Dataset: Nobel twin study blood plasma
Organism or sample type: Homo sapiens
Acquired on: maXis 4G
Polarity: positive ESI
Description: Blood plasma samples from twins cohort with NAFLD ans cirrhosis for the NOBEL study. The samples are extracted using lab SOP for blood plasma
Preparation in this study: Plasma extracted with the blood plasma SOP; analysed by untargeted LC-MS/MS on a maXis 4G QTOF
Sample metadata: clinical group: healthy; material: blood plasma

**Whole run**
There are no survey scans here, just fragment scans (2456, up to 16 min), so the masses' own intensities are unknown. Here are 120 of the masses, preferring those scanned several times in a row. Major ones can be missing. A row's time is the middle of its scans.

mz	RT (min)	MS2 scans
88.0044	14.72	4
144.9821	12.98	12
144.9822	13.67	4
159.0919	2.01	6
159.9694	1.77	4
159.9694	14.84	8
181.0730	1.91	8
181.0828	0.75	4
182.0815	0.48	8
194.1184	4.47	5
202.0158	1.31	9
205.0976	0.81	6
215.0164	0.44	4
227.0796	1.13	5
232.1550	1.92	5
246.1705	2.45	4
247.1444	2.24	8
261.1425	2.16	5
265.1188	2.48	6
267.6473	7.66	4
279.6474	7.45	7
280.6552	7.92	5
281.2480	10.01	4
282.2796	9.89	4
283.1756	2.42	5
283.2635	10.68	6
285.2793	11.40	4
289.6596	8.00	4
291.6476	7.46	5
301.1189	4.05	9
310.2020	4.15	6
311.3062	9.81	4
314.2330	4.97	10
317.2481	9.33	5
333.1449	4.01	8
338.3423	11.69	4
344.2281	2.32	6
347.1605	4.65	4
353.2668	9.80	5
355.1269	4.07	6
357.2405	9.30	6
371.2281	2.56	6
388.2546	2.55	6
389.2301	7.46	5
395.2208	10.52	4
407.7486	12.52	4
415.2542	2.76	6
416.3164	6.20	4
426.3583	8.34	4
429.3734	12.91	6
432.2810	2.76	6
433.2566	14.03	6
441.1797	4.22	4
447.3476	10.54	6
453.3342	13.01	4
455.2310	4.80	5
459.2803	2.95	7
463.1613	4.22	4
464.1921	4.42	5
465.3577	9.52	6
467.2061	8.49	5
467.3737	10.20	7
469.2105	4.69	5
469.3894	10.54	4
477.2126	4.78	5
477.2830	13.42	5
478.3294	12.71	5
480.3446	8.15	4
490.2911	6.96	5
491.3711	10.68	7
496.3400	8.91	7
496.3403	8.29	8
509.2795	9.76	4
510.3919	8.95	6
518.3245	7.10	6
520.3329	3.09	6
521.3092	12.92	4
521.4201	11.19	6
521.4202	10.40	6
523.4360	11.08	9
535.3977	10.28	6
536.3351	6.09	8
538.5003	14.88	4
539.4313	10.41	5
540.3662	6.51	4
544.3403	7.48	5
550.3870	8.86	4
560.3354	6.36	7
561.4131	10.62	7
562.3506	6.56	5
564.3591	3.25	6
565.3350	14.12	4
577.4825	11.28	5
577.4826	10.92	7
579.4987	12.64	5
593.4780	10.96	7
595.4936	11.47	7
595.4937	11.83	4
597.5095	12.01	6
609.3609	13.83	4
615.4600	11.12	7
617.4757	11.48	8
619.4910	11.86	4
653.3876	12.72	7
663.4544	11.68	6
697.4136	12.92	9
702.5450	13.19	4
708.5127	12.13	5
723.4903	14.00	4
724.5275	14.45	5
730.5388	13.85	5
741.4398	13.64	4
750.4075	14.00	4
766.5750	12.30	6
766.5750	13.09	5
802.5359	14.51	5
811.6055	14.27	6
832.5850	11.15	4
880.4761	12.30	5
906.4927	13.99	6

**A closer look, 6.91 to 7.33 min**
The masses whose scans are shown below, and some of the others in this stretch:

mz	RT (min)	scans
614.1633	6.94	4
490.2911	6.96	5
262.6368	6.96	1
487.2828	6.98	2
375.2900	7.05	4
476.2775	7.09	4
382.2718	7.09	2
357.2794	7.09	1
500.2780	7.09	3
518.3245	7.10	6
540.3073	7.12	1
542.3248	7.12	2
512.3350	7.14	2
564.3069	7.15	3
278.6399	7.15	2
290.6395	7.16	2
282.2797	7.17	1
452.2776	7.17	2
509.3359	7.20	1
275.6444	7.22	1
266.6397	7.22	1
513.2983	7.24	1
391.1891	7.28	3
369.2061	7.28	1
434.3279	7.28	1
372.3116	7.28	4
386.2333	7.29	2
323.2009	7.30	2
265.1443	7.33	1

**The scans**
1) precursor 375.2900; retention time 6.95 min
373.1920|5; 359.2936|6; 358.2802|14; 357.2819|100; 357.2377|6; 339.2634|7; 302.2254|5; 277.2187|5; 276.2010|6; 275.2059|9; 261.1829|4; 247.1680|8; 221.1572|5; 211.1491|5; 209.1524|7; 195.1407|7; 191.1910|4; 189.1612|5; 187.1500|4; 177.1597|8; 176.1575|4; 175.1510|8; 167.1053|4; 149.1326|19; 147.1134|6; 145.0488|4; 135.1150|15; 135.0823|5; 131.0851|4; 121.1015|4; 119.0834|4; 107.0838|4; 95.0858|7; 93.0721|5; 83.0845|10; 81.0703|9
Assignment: Composition C24H39O3+; not identified further.

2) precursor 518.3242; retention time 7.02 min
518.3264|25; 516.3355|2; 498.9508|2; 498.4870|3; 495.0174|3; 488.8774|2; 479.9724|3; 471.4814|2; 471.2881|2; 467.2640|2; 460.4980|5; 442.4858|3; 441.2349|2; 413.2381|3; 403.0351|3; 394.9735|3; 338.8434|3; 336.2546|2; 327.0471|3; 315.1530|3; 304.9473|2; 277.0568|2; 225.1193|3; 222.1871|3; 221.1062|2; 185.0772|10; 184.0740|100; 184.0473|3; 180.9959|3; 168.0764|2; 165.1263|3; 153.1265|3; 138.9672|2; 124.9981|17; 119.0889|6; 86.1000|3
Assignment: A weak lead: LPC 18:3, C26H48NO7P, [M+H]+. This scan alone may not settle the call. Confidence 0.54.
Assigned peaks: 518.3264 C26H49NO7P+ precursor | 184.0740 C5H15NO4P+

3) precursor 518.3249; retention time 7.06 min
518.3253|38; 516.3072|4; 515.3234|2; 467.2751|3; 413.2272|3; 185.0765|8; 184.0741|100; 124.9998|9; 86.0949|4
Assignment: A weak lead: LPC 18:3, C26H48NO7P, [M+H]+. This scan alone may not settle the call. Confidence 0.57.
Assigned peaks: 518.3253 C26H49NO7P+ precursor | 184.0741 C5H15NO4P+ | 124.9998 C2H6O4P+

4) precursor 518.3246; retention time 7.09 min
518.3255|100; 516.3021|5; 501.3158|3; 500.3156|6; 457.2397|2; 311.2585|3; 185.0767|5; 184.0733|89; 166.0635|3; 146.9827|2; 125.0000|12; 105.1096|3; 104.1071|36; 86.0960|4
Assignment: C26H49NO7P+; most likely C26H48NO7P as [M+H]+. No structure assigned. Confidence 0.89. Likely class: Glycerophospholipids.
Assigned peaks: 518.3255 C26H49NO7P+ precursor | 500.3156 C26H47NO6P+ loss of H2O | 184.0733 C5H15NO4P+ | 125.0000 C2H6O4P+ | 104.1071 C5H14NO+ | 86.0960 C5H12N+

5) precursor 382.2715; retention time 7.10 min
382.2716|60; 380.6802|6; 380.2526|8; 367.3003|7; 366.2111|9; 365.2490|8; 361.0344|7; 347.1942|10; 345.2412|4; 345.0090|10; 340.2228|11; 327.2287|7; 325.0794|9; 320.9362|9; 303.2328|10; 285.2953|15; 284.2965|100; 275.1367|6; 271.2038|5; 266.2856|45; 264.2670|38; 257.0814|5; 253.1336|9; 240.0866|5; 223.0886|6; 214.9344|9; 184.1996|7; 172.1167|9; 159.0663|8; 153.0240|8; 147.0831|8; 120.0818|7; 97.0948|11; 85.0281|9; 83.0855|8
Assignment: Best ion formula, uncertain: C18H41NO5P+.

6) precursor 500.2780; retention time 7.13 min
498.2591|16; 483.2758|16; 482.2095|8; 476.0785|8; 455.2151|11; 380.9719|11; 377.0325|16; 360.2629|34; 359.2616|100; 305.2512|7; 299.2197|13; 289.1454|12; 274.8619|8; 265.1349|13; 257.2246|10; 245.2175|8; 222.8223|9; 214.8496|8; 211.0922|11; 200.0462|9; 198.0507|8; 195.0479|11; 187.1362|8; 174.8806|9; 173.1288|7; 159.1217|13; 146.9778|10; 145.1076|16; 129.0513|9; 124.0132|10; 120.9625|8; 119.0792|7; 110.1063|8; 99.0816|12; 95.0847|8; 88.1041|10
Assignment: Best ion formula, uncertain: C25H43NO7P+. This scan alone may not settle the call.

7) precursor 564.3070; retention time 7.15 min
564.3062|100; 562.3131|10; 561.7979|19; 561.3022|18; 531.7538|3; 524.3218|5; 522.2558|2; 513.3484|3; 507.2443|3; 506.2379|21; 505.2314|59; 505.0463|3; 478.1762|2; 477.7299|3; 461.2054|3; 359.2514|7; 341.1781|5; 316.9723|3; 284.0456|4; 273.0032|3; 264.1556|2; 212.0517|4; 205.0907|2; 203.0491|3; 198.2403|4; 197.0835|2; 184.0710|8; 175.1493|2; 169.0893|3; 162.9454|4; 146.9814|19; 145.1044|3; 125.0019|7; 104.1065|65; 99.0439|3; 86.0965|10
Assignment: A weak lead: LPC 20:5, C28H48NO7P, [M+Na]+. Confidence 0.65.
Assigned peaks: 564.3062 C28H48NNaO7P+ precursor | 505.2314 C25H39NaO7P+ loss of C3H9N | 461.2054 C23H35NaO6P+ loss of C5H13NO | 146.9814 C2H5NaO4P+ | 104.1065 C5H14NO+ | 99.0439 C5H7O2+ | 86.0965 C5H12N+

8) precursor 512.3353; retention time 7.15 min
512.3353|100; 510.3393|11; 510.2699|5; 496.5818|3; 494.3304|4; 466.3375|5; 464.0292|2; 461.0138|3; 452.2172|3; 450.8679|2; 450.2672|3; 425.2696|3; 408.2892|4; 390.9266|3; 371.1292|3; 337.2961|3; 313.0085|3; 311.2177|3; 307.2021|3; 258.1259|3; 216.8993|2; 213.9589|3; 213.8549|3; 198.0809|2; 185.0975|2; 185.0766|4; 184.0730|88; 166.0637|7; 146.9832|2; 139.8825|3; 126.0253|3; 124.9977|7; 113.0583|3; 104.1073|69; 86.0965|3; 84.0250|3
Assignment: A weak lead: LPC 16:0;O, C24H50NO8P, [M+H]+. Confidence 0.92.
Assigned peaks: 512.3353 C24H51NO8P+ precursor | 408.2892 C20H43NO5P+ loss of C4H8O3 | 184.0730 C5H15NO4P+ | 166.0637 C5H13NO3P+ | 104.1073 C5H14NO+

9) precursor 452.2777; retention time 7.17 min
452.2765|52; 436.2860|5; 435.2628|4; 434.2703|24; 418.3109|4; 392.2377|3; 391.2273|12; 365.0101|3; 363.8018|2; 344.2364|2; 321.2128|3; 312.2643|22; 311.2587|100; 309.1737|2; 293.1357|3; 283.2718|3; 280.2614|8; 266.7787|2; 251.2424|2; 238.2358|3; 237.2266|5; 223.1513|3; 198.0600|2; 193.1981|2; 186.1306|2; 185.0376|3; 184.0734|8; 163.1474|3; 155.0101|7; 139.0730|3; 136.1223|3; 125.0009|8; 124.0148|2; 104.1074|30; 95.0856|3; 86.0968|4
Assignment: Composition C21H43NO7P+; not identified further. This scan alone may not settle the call. Confidence 0.92.
Assigned peaks: 452.2765 C21H43NO7P+ precursor | 311.2587 C19H35O3+ loss of C2H8NO4P | 184.0734 C5H15NO4P+ | 155.0101 C3H8O5P+ | 125.0009 C2H6O4P+ | 104.1074 C5H14NO+ | 86.0968 C5H12N+

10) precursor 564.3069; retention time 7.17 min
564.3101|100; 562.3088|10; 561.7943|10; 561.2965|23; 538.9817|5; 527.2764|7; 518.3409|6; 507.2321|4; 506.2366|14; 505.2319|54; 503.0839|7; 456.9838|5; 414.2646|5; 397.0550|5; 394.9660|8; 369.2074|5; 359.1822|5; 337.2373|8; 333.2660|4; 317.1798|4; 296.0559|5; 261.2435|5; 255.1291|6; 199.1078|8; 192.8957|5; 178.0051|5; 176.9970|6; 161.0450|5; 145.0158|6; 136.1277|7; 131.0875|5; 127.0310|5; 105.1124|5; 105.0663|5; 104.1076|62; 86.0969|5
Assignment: Probably LPC 20:5, C28H48NO7P, as [M+Na]+. Confidence 0.82.
Assigned peaks: 564.3101 C28H48NNaO7P+ precursor | 505.2319 C25H39NaO7P+ loss of C3H9N | 414.2646 C25H36NO4+ | 337.2373 C20H33O4+ | 261.2435 C15H33O3+ | 104.1076 C5H14NO+ | 86.0969 C5H12N+

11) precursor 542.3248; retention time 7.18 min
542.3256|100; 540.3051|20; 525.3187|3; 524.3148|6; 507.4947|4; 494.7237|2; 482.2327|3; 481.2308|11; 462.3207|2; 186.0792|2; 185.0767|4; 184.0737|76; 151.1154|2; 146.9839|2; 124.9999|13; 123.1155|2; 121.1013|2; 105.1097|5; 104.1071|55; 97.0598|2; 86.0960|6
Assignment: Appears at about the same time as scan 10, and together they fit one molecule, C28H48NO7P, as [M+Na]+ there and [M+H]+ here. Probably LPC 20:5, C28H48NO7P, as [M+H]+. Confidence 0.79.
Assigned peaks: 542.3256 C28H49NO7P+ precursor | 524.3148 C28H47NO6P+ loss of H2O | 184.0737 C5H15NO4P+ | 124.9999 C2H6O4P+ | 104.1071 C5H14NO+ | 86.0960 C5H12N+

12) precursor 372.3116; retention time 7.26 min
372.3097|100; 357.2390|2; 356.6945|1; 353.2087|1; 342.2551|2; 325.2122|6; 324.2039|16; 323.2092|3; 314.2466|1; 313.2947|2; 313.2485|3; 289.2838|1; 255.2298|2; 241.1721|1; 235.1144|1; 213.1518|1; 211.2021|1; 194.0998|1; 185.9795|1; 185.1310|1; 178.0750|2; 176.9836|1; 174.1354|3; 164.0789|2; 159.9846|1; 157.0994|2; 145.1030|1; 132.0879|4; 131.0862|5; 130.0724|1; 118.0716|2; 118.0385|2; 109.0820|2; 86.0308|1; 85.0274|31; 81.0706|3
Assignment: Best ion formula, uncertain: C21H42NO4+.

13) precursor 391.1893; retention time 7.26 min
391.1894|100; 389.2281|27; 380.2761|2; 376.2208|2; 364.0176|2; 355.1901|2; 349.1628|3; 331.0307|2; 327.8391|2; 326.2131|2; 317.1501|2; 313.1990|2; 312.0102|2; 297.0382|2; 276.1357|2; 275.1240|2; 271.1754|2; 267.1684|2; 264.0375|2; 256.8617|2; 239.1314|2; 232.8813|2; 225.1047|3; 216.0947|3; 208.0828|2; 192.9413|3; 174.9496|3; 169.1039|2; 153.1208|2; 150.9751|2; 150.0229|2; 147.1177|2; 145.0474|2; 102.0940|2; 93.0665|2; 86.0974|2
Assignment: Composition C23H28NaO4+; not identified further. This ion alone may not settle the call.

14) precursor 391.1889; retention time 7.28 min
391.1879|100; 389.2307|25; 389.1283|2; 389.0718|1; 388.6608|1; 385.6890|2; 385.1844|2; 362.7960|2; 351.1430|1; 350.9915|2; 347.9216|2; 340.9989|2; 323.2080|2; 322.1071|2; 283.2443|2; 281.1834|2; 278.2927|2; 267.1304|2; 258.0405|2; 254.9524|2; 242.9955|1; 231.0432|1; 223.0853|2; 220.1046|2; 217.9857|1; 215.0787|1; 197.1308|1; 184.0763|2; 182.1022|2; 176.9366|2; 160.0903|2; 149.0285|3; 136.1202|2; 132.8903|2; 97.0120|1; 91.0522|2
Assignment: Composition C23H28NaO4+; not identified further. This ion alone may not settle the call.

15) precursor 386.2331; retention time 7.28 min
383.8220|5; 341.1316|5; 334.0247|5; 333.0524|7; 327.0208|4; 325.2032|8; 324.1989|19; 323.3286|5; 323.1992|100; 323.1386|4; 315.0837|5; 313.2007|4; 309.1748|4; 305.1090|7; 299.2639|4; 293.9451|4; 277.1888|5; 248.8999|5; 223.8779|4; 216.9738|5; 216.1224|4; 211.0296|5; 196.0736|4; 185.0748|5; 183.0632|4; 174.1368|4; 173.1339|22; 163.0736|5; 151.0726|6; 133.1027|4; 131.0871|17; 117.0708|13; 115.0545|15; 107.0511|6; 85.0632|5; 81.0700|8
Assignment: Best ion formula, uncertain: C23H32NO4+.

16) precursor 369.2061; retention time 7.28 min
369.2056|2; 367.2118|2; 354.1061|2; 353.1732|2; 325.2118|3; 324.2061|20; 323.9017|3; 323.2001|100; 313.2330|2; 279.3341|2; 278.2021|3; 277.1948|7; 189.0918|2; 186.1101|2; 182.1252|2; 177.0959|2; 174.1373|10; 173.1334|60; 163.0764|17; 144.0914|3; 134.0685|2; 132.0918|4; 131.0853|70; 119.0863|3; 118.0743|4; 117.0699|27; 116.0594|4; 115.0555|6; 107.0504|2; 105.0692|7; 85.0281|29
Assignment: C23H29O4+; most likely C23H28O4 as [M+H]+. No structure assigned. Confidence 0.84.
Candidates for C23H28O4 [M+H]+, with the chance of each: CC(C(=O)O)c1ccc(CCCCCc2ccc(C(C)C(=O)O)cc2)cc1 (12%) | 2-[4-[7-[4-(carboxymethyl)phenyl]heptyl]phenyl]acetic acid, O=C(O)Cc1ccc(CCCCCCCc2ccc(CC(=O)O)cc2)cc1 (6%) | other (82%)
Assigned peaks: 369.2056 C23H29O4+ precursor | 323.2001 C22H27O2+ loss of CH2O2 | 277.1948 C21H25+ loss of C2H4O4 | 173.1334 C13H17+ loss of C10H12O4 | 163.0764 C10H11O2+ | 131.0853 C10H11+ | 117.0699 C9H9+ | 105.0692 C8H9+ | 85.0281 C4H5O2+

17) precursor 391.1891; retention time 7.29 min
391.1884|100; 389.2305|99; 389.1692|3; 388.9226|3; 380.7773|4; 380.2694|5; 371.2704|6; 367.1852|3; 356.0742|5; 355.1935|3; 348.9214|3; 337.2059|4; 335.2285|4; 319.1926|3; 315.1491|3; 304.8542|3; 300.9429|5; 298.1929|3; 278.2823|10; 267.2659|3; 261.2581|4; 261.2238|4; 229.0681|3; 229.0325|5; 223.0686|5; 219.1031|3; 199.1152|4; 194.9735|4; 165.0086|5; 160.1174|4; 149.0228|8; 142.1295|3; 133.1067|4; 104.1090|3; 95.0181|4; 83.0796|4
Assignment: Appears at about the same time as scan 16, and together they fit one molecule, C23H28O4, as [M+H]+ there and [M+Na]+ here. So this ion is probably C23H28NaO4+.

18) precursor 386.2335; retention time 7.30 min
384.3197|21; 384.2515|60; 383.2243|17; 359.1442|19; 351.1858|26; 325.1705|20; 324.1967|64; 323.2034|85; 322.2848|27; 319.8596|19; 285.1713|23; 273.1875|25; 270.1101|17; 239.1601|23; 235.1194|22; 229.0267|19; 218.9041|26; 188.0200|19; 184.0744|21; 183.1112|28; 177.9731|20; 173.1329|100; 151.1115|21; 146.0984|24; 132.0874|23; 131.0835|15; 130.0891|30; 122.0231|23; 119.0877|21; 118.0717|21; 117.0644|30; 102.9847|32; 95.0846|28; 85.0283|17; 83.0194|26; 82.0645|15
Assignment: Elutes with scan 16, and together they fit one molecule, C23H28O4, as [M+H]+ there and [M+NH4]+ here. The ion is then C23H32NO4+.

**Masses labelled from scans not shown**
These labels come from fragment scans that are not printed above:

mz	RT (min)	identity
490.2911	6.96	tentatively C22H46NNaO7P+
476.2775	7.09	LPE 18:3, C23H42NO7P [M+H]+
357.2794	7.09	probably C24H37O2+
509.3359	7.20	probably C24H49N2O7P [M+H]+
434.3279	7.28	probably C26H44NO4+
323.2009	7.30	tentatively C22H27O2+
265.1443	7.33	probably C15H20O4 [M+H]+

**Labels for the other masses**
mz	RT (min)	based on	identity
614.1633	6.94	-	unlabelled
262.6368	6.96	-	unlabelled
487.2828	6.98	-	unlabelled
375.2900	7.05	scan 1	probably C24H39O3+
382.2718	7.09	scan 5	tentatively C18H41NO5P+
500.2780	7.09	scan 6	tentatively C25H43NO7P+
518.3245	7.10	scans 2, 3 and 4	tentatively LPC 18:3, C26H48NO7P [M+H]+
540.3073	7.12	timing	probably [M+Na]+ of the molecule that gives 518.3245 (tentatively LPC 18:3)
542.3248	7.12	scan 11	likely LPC 20:5, C28H48NO7P [M+H]+
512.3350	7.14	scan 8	tentatively LPC 16:0;O, C24H50NO8P [M+H]+
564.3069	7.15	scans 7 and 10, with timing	probably [M+Na]+ of the molecule that gives 542.3248 (likely LPC 20:5)
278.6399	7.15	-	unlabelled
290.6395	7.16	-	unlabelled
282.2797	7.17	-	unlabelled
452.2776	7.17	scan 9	probably C21H43NO7P+
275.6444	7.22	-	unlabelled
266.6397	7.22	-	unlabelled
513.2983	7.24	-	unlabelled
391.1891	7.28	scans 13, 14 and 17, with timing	probably [M+Na]+ of the molecule that gives 369.2061 (C23H28O4)
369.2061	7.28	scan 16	probably C23H28O4 [M+H]+
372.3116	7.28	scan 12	tentatively C21H42NO4+
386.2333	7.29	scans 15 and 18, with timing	probably [M+NH4]+ of the molecule that gives 369.2061 (C23H28O4)

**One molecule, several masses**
- At 7.10 min, 2 masses probably come from one molecule, tentatively LPC 18:3 (C26H48NO7P): 518.3245 [M+H]+ and 540.3073 [M+Na]+.
- At 7.12 min, 2 masses probably come from one molecule, likely LPC 20:5 (C28H48NO7P): 542.3248 [M+H]+ and 564.3069 [M+Na]+.
- At 7.28 min, 3 masses probably come from one molecule, C23H28O4: 369.2061 [M+H]+, 391.1891 [M+Na]+ and 386.2333 [M+NH4]+.